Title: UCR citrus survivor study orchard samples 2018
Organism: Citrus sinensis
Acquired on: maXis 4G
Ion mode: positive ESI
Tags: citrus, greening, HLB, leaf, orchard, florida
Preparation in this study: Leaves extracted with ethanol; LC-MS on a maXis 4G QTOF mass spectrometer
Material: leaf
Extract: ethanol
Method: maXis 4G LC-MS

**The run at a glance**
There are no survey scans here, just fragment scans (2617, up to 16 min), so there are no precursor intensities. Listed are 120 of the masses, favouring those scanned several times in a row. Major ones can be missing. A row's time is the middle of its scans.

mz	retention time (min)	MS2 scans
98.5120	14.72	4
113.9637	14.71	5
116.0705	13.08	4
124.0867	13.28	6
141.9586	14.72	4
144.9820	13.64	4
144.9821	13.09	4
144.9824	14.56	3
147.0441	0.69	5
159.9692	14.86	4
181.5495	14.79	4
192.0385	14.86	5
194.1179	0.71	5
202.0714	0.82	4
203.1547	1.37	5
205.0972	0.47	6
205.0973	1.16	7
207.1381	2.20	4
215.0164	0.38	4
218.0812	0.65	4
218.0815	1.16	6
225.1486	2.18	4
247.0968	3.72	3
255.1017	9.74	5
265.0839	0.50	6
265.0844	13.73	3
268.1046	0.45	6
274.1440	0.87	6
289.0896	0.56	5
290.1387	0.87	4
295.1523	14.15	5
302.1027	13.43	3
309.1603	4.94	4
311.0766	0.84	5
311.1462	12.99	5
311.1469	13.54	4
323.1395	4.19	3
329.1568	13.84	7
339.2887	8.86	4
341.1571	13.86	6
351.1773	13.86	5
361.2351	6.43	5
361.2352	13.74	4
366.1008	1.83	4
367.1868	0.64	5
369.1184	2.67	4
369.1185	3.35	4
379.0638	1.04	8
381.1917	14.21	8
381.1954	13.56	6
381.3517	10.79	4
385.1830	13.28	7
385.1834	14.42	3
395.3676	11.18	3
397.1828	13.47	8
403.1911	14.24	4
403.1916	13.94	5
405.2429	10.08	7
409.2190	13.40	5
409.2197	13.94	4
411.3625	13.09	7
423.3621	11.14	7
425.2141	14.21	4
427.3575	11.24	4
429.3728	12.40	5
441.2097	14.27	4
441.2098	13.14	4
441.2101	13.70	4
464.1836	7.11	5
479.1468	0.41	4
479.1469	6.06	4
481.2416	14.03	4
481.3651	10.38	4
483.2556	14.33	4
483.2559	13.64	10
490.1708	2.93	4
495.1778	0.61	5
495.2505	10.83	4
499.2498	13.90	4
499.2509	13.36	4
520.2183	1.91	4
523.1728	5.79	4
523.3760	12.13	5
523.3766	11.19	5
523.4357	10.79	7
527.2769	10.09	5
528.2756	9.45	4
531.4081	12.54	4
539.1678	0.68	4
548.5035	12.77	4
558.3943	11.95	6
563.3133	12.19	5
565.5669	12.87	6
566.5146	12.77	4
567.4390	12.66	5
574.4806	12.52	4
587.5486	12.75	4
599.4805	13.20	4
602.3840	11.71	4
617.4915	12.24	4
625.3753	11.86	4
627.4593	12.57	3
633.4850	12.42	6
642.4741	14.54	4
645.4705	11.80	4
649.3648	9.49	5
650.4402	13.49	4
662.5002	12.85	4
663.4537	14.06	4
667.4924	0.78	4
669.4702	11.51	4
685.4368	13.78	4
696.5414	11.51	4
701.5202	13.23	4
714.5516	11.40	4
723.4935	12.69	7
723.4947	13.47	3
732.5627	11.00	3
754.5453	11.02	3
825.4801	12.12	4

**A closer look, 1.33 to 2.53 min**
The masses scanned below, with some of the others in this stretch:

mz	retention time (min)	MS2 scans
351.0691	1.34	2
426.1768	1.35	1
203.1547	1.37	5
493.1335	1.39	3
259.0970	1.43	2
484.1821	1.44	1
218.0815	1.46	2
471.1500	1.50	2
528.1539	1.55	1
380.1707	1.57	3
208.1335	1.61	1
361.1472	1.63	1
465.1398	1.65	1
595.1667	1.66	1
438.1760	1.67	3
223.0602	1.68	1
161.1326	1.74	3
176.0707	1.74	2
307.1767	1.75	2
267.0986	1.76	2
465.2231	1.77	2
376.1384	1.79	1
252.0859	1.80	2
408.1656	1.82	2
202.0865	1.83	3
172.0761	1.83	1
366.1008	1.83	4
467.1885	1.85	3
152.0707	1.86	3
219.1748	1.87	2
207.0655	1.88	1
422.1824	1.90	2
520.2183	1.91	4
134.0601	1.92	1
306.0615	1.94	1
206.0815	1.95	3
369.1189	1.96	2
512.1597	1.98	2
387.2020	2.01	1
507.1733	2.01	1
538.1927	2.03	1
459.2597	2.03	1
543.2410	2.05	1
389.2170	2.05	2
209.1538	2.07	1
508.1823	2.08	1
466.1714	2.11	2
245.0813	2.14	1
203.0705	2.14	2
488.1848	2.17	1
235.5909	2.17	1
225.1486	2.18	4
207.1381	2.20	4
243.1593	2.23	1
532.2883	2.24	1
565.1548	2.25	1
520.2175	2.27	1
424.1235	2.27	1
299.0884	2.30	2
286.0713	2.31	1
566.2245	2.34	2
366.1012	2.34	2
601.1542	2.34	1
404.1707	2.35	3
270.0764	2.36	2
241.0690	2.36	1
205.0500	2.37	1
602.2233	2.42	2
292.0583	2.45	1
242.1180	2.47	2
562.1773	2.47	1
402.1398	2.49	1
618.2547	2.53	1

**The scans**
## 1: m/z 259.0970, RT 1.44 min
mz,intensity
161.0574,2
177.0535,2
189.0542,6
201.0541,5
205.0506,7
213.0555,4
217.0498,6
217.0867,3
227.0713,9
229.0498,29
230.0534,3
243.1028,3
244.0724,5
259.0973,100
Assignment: Likely formula C15H14O4 ([M+H]+, ion C15H15O4+). (p = 0.89).
Annotated peaks:
- m/z 259.0973 precursor
- m/z 244.0724 C14H12O4+•
- m/z 229.0498 C13H9O4+ (loss of C2H6)
- m/z 227.0713 C14H11O3+ (loss of CH4O)
- m/z 217.0867 C13H13O3+ (loss of C2H2O)
- m/z 217.0498 C12H9O4+ (loss of C3H6)
- m/z 213.0555 C13H9O3+ (loss of C2H6O)
- m/z 205.0506 C11H9O4+ (loss of C4H6)
- m/z 201.0541 C12H9O3+ (loss of C3H6O)
- m/z 189.0542 C11H9O3+ (loss of C4H6O)
- m/z 177.0535 C10H9O3+ (loss of C5H6O)
Possible structures for C15H14O4 [M+H]+ (probability):
- 0.24 Xanthoxyletin, COc1c2c(cc3oc(=O)ccc13)OC(C)(C)C=C2
- 0.07 5-Methoxyseselin, COc1cc2c(c3oc(=O)ccc13)C=CC(C)(C)O2
- 0.69 other

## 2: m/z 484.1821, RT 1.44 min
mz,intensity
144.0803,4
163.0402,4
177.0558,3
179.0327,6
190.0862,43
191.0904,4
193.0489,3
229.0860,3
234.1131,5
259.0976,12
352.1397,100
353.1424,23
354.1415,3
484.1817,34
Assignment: Best ion formula, uncertain: C22H30NO11+. This scan alone may not settle the call. (p = 0.80).
Annotated peaks:
- m/z 484.1817 precursor
- m/z 352.1397 C17H22NO7+
- m/z 259.0976 C15H15O4+
- m/z 234.1131 C13H16NO3+
- m/z 190.0862 C11H12NO2+
- m/z 179.0327 C9H7O4+

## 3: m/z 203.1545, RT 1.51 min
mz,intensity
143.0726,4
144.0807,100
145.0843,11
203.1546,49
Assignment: Ion formula C13H19N2+; adduct and structure open. (p = 1.00).
Annotated peaks:
- m/z 203.1546 precursor
- m/z 144.0807 C10H10N+ (loss of C3H9N)

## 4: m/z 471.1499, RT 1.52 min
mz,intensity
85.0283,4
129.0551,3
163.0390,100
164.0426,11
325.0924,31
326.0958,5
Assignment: Likely formula C21H26O12 ([M+H]+, ion C21H27O12+). (p = 0.98).
Annotated peaks:
- m/z 325.0924 C15H17O8+
- m/z 163.0390 C9H7O3+
Possible structures for C21H26O12 [M+H]+ (probability):
- 0.43 CC1OC(OCC2OC(Oc3ccc4ccc(=O)oc4c3)C(O)C(O)C2O)C(O)C(O)C1O
- 0.06 CC1OC(OC2C(Oc3ccc4ccc(=O)oc4c3)OC(CO)C(O)C2O)C(O)C(O)C1O
- 0.51 other

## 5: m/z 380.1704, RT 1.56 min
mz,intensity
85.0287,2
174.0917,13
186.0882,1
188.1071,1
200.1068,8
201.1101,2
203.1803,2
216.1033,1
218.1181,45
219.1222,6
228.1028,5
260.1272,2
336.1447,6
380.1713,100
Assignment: Likely formula C19H25NO7 ([M+H]+, ion C19H26NO7+). (p = 0.96).
Annotated peaks:
- m/z 380.1713 precursor
- m/z 336.1447 C17H22NO6+ (loss of C2H4O)
- m/z 228.1028 C14H14NO2+
- m/z 218.1181 C13H16NO2+
- m/z 203.1803 C15H23+
- m/z 200.1068 C13H14NO+
- m/z 174.0917 C11H12NO+
- m/z 85.0287 C4H5O2+

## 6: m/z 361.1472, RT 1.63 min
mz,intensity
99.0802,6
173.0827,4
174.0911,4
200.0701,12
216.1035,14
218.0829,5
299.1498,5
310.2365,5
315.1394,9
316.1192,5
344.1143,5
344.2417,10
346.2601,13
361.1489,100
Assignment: Unknown.

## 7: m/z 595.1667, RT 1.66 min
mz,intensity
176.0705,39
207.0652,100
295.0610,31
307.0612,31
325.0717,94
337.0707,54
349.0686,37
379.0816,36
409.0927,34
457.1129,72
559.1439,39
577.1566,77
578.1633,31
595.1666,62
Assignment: Ion formula C27H31O15+; adduct and structure open. (p = 1.00).
Annotated peaks:
- m/z 595.1666 precursor
- m/z 578.1633 C27H30O14+•
- m/z 577.1566 C27H29O14+ (loss of H2O)
- m/z 559.1439 C27H27O13+ (loss of 2 H2O)
- m/z 457.1129 C23H21O10+
- m/z 337.0707 C19H13O6+
- m/z 325.0717 C18H13O6+
- m/z 307.0612 C18H11O5+
- m/z 295.0610 C17H11O5+
- m/z 207.0652 C11H11O4+

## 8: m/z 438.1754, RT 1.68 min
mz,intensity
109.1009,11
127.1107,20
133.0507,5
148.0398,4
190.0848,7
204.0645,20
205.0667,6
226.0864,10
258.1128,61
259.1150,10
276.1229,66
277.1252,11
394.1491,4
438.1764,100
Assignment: Likely formula C21H27NO9 ([M+H]+, ion C21H28NO9+). (p = 0.92). Class: Quinolines and derivatives.
Annotated peaks:
- m/z 438.1764 precursor
- m/z 394.1491 C19H24NO8+ (loss of C2H4O)
- m/z 276.1229 C15H18NO4+
- m/z 258.1128 C15H16NO3+
- m/z 226.0864 C14H12NO2+
- m/z 204.0645 C11H10NO3+
- m/z 190.0848 C11H12NO2+
- m/z 148.0398 C8H6NO2+
- m/z 127.1107 C8H15O+
- m/z 109.1009 C8H13+

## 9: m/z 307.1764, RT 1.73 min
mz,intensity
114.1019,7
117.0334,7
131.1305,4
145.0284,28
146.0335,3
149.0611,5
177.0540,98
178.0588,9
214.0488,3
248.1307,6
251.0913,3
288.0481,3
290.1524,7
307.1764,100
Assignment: Formula C15H22N4O3, ion [M+H]+. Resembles Feruloyl agmatine (COc1cc(C=CC(=O)NCCCCN=C(N)N)ccc1O) but not peak for peak; possibly an isomer.
Annotated peaks:
- m/z 307.1764 precursor
- m/z 177.0540 C10H9O3+
- m/z 145.0284 C9H5O2+
- m/z 117.0334 C8H5O+
- m/z 114.1019 C5H12N3+

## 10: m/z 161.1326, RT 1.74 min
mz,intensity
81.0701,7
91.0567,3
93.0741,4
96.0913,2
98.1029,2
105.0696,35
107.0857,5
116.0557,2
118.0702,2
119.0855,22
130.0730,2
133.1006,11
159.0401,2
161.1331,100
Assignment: Ion formula C12H17+; adduct and structure open. (p = 0.99).
Annotated peaks:
- m/z 161.1331 precursor
- m/z 133.1006 C10H13+ (loss of C2H4)
- m/z 119.0855 C9H11+ (loss of C3H6)
- m/z 107.0857 C8H11+ (loss of C4H6)
- m/z 105.0696 C8H9+ (loss of C4H8)
- m/z 81.0701 C6H9+ (loss of C6H8)

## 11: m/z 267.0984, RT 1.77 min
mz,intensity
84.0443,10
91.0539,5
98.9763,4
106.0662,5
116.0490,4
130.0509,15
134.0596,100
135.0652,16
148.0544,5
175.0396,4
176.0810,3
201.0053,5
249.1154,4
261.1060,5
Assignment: Likely formula C12H14N2O5 ([M+H]+, ion C12H15N2O5+). (p = 0.91). Class: Carboxylic acids and derivatives.
Annotated peaks:
- m/z 134.0596 C8H8NO+
- m/z 116.0490 C8H6N+
- m/z 91.0539 C7H7+
- m/z 84.0443 C4H6NO+
Possible structures for C12H14N2O5 [M+H]+ (probability):
- 0.21 CNc1ccccc1C(=O)NC(CC(=O)O)C(=O)O (in silico)
- 0.79 other

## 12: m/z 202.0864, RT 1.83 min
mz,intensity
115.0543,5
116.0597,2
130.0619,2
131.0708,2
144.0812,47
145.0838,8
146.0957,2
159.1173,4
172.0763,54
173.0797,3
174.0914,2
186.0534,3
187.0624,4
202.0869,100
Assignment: Ion formula C12H12NO2+; adduct and structure open. (p = 0.99).
Annotated peaks:
- m/z 202.0869 precursor
- m/z 172.0763 C11H10NO+ (loss of CH2O)
- m/z 144.0812 C10H10N+ (loss of C2H2O2)
- m/z 115.0543 C9H7+ (loss of C3H5NO2)

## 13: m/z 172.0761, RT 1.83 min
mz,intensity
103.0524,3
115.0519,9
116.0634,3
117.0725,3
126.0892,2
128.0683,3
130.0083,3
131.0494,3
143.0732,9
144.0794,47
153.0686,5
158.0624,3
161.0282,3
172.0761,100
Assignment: Ion formula C11H10NO+; adduct and structure open. This scan alone may not settle the call.

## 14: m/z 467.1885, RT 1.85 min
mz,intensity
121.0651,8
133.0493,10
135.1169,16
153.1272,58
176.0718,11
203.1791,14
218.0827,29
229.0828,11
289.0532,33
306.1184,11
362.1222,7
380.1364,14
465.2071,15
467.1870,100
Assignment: By mass alone: 135.1169 C10H15+, 121.0651 C8H9O+.

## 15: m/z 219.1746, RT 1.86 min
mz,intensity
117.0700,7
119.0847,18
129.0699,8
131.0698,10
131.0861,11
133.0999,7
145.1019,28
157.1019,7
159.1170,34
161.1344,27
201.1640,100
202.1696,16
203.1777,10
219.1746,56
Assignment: Ion formula C15H23O+; adduct and structure open. (p = 1.00).
Annotated peaks:
- m/z 219.1746 precursor
- m/z 201.1640 C15H21+ (loss of H2O)
- m/z 159.1170 C12H15+ (loss of C3H8O)
- m/z 157.1019 C12H13+
- m/z 145.1019 C11H13+ (loss of C4H10O)
- m/z 131.0861 C10H11+ (loss of C5H12O)
- m/z 119.0847 C9H11+
- m/z 117.0700 C9H9+

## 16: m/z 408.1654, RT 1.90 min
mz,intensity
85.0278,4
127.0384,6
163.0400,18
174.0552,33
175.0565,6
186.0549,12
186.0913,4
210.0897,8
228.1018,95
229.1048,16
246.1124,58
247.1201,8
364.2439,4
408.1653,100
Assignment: Likely formula C20H25NO8 ([M+H]+, ion C20H26NO8+). (p = 0.96).
Annotated peaks:
- m/z 408.1653 precursor
- m/z 246.1124 C14H16NO3+
- m/z 228.1018 C14H14NO2+
- m/z 186.0549 C11H8NO2+
- m/z 174.0552 C10H8NO2+
- m/z 127.0384 C6H7O3+
- m/z 85.0278 C4H5O2+

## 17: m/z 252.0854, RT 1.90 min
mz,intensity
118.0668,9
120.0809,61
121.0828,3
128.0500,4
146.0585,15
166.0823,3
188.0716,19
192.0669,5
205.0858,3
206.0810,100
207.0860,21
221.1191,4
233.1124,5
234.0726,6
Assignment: Tentatively n-carboxyacetyl-d-phenylalanine, O=C(O)CC(=O)NC(Cc1ccccc1)C(=O)O (C12H13NO5, [M+H]+). This scan alone may not settle the call. (p = 0.57).
Annotated peaks:
- m/z 206.0810 C11H12NO3+ (loss of CH2O2)
- m/z 188.0716 C11H10NO2+ (loss of CH2O2 + H2O)
- m/z 128.0500 C9H6N+
- m/z 120.0809 C8H10N+
Possible structures for C12H13NO5 [M+H]+ (probability):
- 0.57 n-carboxyacetyl-d-phenylalanine, O=C(O)CC(=O)NC(Cc1ccccc1)C(=O)O
- 0.43 other

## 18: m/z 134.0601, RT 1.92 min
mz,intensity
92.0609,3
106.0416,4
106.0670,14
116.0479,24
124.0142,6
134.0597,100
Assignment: Ion formula C8H8NO+; adduct and structure open. This scan alone may not settle the call.

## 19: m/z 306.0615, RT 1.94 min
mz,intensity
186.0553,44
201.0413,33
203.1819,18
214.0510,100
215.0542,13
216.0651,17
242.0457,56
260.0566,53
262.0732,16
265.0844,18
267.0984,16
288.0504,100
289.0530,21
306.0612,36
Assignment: Likely formula C14H11NO7 ([M+H]+, ion C14H12NO7+). (p = 0.82).
Annotated peaks:
- m/z 306.0612 precursor
- m/z 288.0504 C14H10NO6+ (loss of H2O)
- m/z 260.0566 C13H10NO5+ (loss of CH2O2)
- m/z 242.0457 C13H8NO4+ (loss of CH2O2 + H2O)
- m/z 216.0651 C12H10NO3+ (loss of C2H2O4)
- m/z 214.0510 C12H8NO3+ (loss of C2H4O4)
- m/z 201.0413 C11H7NO3+•
- m/z 186.0553 C11H8NO2+
Possible structures for C14H11NO7 [M+H]+ (probability):
- 0.08 2-[(8-methoxy-2-oxochromen-3-yl)amino]but-2-enedioic acid, COc1cccc2cc(NC(=CC(=O)O)C(=O)O)c(=O)oc12
- 0.03 2-[(6-methoxy-2-oxochromen-3-yl)amino]but-2-enedioic acid, COc1ccc2oc(=O)c(NC(=CC(=O)O)C(=O)O)cc2c1
- 0.89 other

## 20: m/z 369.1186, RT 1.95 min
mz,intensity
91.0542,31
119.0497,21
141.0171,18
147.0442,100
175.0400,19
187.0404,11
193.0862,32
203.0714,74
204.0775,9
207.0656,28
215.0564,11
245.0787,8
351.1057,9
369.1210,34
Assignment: Ion formula C17H21O9+; adduct and structure open. (p = 1.00).
Annotated peaks:
- m/z 369.1210 precursor
- m/z 351.1057 C17H19O8+ (loss of H2O)
- m/z 207.0656 C11H11O4+
- m/z 203.0714 C12H11O3+
- m/z 193.0862 C11H13O3+
- m/z 175.0400 C10H7O3+
- m/z 147.0442 C9H7O2+
- m/z 141.0171 C6H5O4+
- m/z 119.0497 C8H7O+
- m/z 91.0542 C7H7+

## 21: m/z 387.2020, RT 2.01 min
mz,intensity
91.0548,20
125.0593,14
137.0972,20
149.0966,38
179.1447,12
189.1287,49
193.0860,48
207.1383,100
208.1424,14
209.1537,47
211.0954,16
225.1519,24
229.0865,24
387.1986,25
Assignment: Likely formula C19H30O8 ([M+H]+, ion C19H31O8+). (p = 0.92).
Annotated peaks:
- m/z 387.1986 precursor
- m/z 211.0954 C11H15O4+
- m/z 209.1537 C13H21O2+
- m/z 207.1383 C13H19O2+
- m/z 193.0860 C11H13O3+
- m/z 149.0966 C10H13O+
- m/z 125.0593 C7H9O2+
- m/z 91.0548 C7H7+

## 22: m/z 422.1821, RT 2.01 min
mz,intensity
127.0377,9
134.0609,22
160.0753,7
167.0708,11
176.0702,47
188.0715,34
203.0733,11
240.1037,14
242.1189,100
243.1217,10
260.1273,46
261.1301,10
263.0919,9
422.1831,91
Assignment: Best ion formula, uncertain: C21H28NO8+. (p = 0.60).
Annotated peaks:
- m/z 422.1831 precursor
- m/z 263.0919 C14H15O5+
- m/z 260.1273 C15H18NO3+
- m/z 242.1189 C15H16NO2+
- m/z 203.0733 C15H9N+•
- m/z 188.0715 C11H10NO2+
- m/z 176.0702 C10H10NO2+
- m/z 167.0708 C9H11O3+
- m/z 160.0753 C10H10NO+
- m/z 134.0609 C8H8NO+

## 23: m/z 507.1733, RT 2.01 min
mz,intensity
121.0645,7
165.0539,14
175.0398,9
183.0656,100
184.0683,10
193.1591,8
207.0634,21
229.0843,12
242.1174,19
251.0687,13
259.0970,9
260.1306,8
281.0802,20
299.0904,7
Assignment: Likely formula C21H30O14 ([M+H]+, ion C21H31O14+). (p = 0.97).
Annotated peaks:
- m/z 259.0970 C15H15O4+
- m/z 251.0687 C16H11O3+
- m/z 229.0843 C14H13O3+
- m/z 193.1591 C13H21O+
- m/z 183.0656 C9H11O4+
- m/z 175.0398 C10H7O3+
- m/z 165.0539 C9H9O3+
- m/z 121.0645 C8H9O+

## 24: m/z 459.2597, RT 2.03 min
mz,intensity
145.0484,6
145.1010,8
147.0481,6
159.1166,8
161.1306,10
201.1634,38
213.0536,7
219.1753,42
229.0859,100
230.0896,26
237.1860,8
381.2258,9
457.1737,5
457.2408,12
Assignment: Likely formula C23H38O9 ([M+H]+, ion C23H39O9+). (p = 0.79).
Annotated peaks:
- m/z 381.2258 C21H33O6+ (loss of C2H6O3)
- m/z 237.1860 C15H25O2+
- m/z 229.0859 C14H13O3+
- m/z 219.1753 C15H23O+
- m/z 213.0536 C13H9O3+
- m/z 201.1634 C15H21+
- m/z 159.1166 C12H15+
- m/z 145.1010 C11H13+
- m/z 145.0484 C6H9O4+

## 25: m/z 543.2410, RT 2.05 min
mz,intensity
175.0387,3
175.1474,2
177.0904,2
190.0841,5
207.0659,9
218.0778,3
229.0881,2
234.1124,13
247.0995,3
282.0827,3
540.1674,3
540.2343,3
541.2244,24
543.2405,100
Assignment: Ion formula C24H40NaO12+; adduct and structure open. Another ion of the same compound would help confirm this.

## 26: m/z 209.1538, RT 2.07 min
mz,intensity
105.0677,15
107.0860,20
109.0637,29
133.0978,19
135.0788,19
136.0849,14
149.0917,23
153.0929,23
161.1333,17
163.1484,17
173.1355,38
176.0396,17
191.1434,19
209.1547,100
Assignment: Ion formula C13H21O2+; adduct and structure open.

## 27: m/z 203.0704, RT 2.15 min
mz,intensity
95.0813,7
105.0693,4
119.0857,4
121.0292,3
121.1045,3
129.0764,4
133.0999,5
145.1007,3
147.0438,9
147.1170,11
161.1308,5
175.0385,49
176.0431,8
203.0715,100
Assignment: Likely formula C12H10O3 ([M+H]+, ion C12H11O3+). (p = 0.82).
Annotated peaks:
- m/z 203.0715 precursor
- m/z 175.0385 C10H7O3+ (loss of C2H4)
- m/z 147.0438 C9H7O2+ (loss of C3H4O)
- m/z 121.0292 C7H5O2+ (loss of C5H6O)
- m/z 119.0857 C9H11+ (loss of C3O3)
- m/z 105.0693 C8H9+ (loss of C4H2O3)
Possible structures for C12H10O3 [M+H]+ (probability):
- 0.10 7-hydroxy-8-prop-2-enylchromen-2-one, C=CCc1c(O)ccc2ccc(=O)oc12
- 0.07 7-hydroxy-6-prop-2-enylchromen-2-one, C=CCc1cc2ccc(=O)oc2cc1O
- 0.03 7-hydroxy-3-prop-2-enylchromen-2-one, C=CCc1cc2ccc(O)cc2oc1=O
- 0.80 other

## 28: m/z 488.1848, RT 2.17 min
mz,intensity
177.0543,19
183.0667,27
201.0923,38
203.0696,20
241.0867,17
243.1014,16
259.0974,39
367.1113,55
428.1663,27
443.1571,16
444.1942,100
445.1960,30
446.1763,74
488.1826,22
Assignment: Mass differences fit CO2 to 444.1942. Candidate ion formulas, none certain: C24H30N3O6S+, score 0.09.

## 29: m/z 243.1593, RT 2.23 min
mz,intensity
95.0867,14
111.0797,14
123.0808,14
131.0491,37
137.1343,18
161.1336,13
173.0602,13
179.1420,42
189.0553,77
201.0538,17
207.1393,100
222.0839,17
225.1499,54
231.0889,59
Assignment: Ion formula C13H23O4+; adduct and structure open. Another ion of the same compound would help confirm this.

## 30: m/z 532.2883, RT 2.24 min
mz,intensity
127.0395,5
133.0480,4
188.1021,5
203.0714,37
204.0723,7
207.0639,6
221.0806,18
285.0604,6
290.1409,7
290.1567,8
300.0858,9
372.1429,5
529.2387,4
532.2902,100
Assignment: By mass alone: 127.0395 C6H7O3+.

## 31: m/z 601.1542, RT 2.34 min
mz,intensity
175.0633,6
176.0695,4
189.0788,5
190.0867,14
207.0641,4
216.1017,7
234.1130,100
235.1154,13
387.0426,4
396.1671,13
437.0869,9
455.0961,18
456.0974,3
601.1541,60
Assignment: Likely formula C27H30O14 ([M+Na]+, ion C27H30NaO14+). Much of the strong signal is not assigned to this ion.

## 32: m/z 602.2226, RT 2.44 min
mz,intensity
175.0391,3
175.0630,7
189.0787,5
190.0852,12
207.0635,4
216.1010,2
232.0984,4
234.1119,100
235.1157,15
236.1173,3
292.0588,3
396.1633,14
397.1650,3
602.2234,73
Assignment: Best ion formula, uncertain: C30H36NO12+. (p = 0.65).
Annotated peaks:
- m/z 602.2234 precursor
- m/z 396.1633 C19H26NO8+
- m/z 234.1119 C13H16NO3+
- m/z 190.0852 C11H12NO2+

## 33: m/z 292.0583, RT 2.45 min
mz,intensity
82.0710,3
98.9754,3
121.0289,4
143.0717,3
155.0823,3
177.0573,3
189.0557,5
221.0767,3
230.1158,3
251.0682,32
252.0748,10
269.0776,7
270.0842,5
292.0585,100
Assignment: Best ion formula, uncertain: C15H11NNaO4+. Another ion of the same compound would help confirm this.

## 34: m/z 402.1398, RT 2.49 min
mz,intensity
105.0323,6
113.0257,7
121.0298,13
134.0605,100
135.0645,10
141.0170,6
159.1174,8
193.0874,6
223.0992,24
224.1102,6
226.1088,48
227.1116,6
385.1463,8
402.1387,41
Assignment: Best ion formula, uncertain: C17H24NO10+. (p = 0.62).
Annotated peaks:
- m/z 402.1387 precursor
- m/z 223.0992 C15H13NO+•
- m/z 159.1174 C12H15+
- m/z 134.0605 C8H8NO+

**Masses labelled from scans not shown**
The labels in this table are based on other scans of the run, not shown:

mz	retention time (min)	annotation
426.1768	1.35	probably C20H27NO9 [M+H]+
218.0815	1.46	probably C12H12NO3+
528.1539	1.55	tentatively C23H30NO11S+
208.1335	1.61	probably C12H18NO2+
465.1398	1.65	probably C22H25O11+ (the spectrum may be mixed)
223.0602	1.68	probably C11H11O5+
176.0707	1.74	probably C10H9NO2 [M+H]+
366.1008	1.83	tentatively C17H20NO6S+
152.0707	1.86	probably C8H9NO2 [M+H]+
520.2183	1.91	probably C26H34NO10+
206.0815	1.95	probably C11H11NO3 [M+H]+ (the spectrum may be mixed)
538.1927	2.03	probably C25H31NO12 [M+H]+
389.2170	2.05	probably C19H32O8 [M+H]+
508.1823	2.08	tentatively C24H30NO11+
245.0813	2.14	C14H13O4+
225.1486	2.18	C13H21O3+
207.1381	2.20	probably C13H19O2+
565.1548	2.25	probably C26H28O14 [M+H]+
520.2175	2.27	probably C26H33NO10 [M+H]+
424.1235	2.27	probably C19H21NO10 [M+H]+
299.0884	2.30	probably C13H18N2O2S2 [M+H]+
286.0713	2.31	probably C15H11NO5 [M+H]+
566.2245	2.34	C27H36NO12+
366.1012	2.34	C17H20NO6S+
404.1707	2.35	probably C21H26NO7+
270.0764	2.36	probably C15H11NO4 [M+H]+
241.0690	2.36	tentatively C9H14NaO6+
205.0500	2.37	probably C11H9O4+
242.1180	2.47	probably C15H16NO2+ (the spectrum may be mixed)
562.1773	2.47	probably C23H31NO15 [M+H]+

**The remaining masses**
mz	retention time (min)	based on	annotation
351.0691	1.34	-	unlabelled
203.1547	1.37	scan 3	C13H19N2+
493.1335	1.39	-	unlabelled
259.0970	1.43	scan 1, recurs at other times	probably C15H14O4 [M+H]+ (perhaps background, or a peak's tail)
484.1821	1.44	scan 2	tentatively C22H30NO11+
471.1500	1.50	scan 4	probably C21H26O12 [M+H]+
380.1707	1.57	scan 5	probably C19H25NO7 [M+H]+
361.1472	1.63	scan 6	unlabelled
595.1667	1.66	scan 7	C27H31O15+
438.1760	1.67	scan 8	probably C21H27NO9 [M+H]+
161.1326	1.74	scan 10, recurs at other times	C12H17+ (perhaps background, or a peak's tail)
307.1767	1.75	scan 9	tentatively Feruloyl agmatine or an isomer, C15H22N4O3 [M+H]+
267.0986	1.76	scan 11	probably C12H14N2O5 [M+H]+
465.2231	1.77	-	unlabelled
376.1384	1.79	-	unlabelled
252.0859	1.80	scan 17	tentatively n-carboxyacetyl-d-phenylalanine, C12H13NO5 [M+H]+
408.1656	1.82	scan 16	probably C20H25NO8 [M+H]+
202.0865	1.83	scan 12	C12H12NO2+
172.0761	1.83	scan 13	probably C11H10NO+
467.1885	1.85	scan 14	unlabelled
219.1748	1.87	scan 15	C15H23O+
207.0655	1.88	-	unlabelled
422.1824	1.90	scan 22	tentatively C21H28NO8+
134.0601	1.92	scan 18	probably C8H8NO+
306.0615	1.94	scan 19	probably C14H11NO7 [M+H]+
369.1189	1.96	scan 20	C17H21O9+
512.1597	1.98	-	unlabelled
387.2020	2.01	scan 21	probably C19H30O8 [M+H]+
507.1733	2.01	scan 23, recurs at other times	probably C21H30O14 [M+H]+ (perhaps background, or a peak's tail)
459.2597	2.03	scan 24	probably C23H38O9 [M+H]+
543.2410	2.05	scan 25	probably C24H40NaO12+
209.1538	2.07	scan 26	probably C13H21O2+
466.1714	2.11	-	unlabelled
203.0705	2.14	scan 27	probably C12H10O3 [M+H]+
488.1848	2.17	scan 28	unlabelled
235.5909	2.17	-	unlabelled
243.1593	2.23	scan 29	probably C13H23O4+
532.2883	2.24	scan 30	unlabelled
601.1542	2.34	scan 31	probably C27H30O14 [M+Na]+ (the spectrum may be mixed)
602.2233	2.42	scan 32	tentatively C30H36NO12+
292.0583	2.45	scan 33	tentatively C15H11NNaO4+
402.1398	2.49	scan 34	tentatively C17H24NO10+
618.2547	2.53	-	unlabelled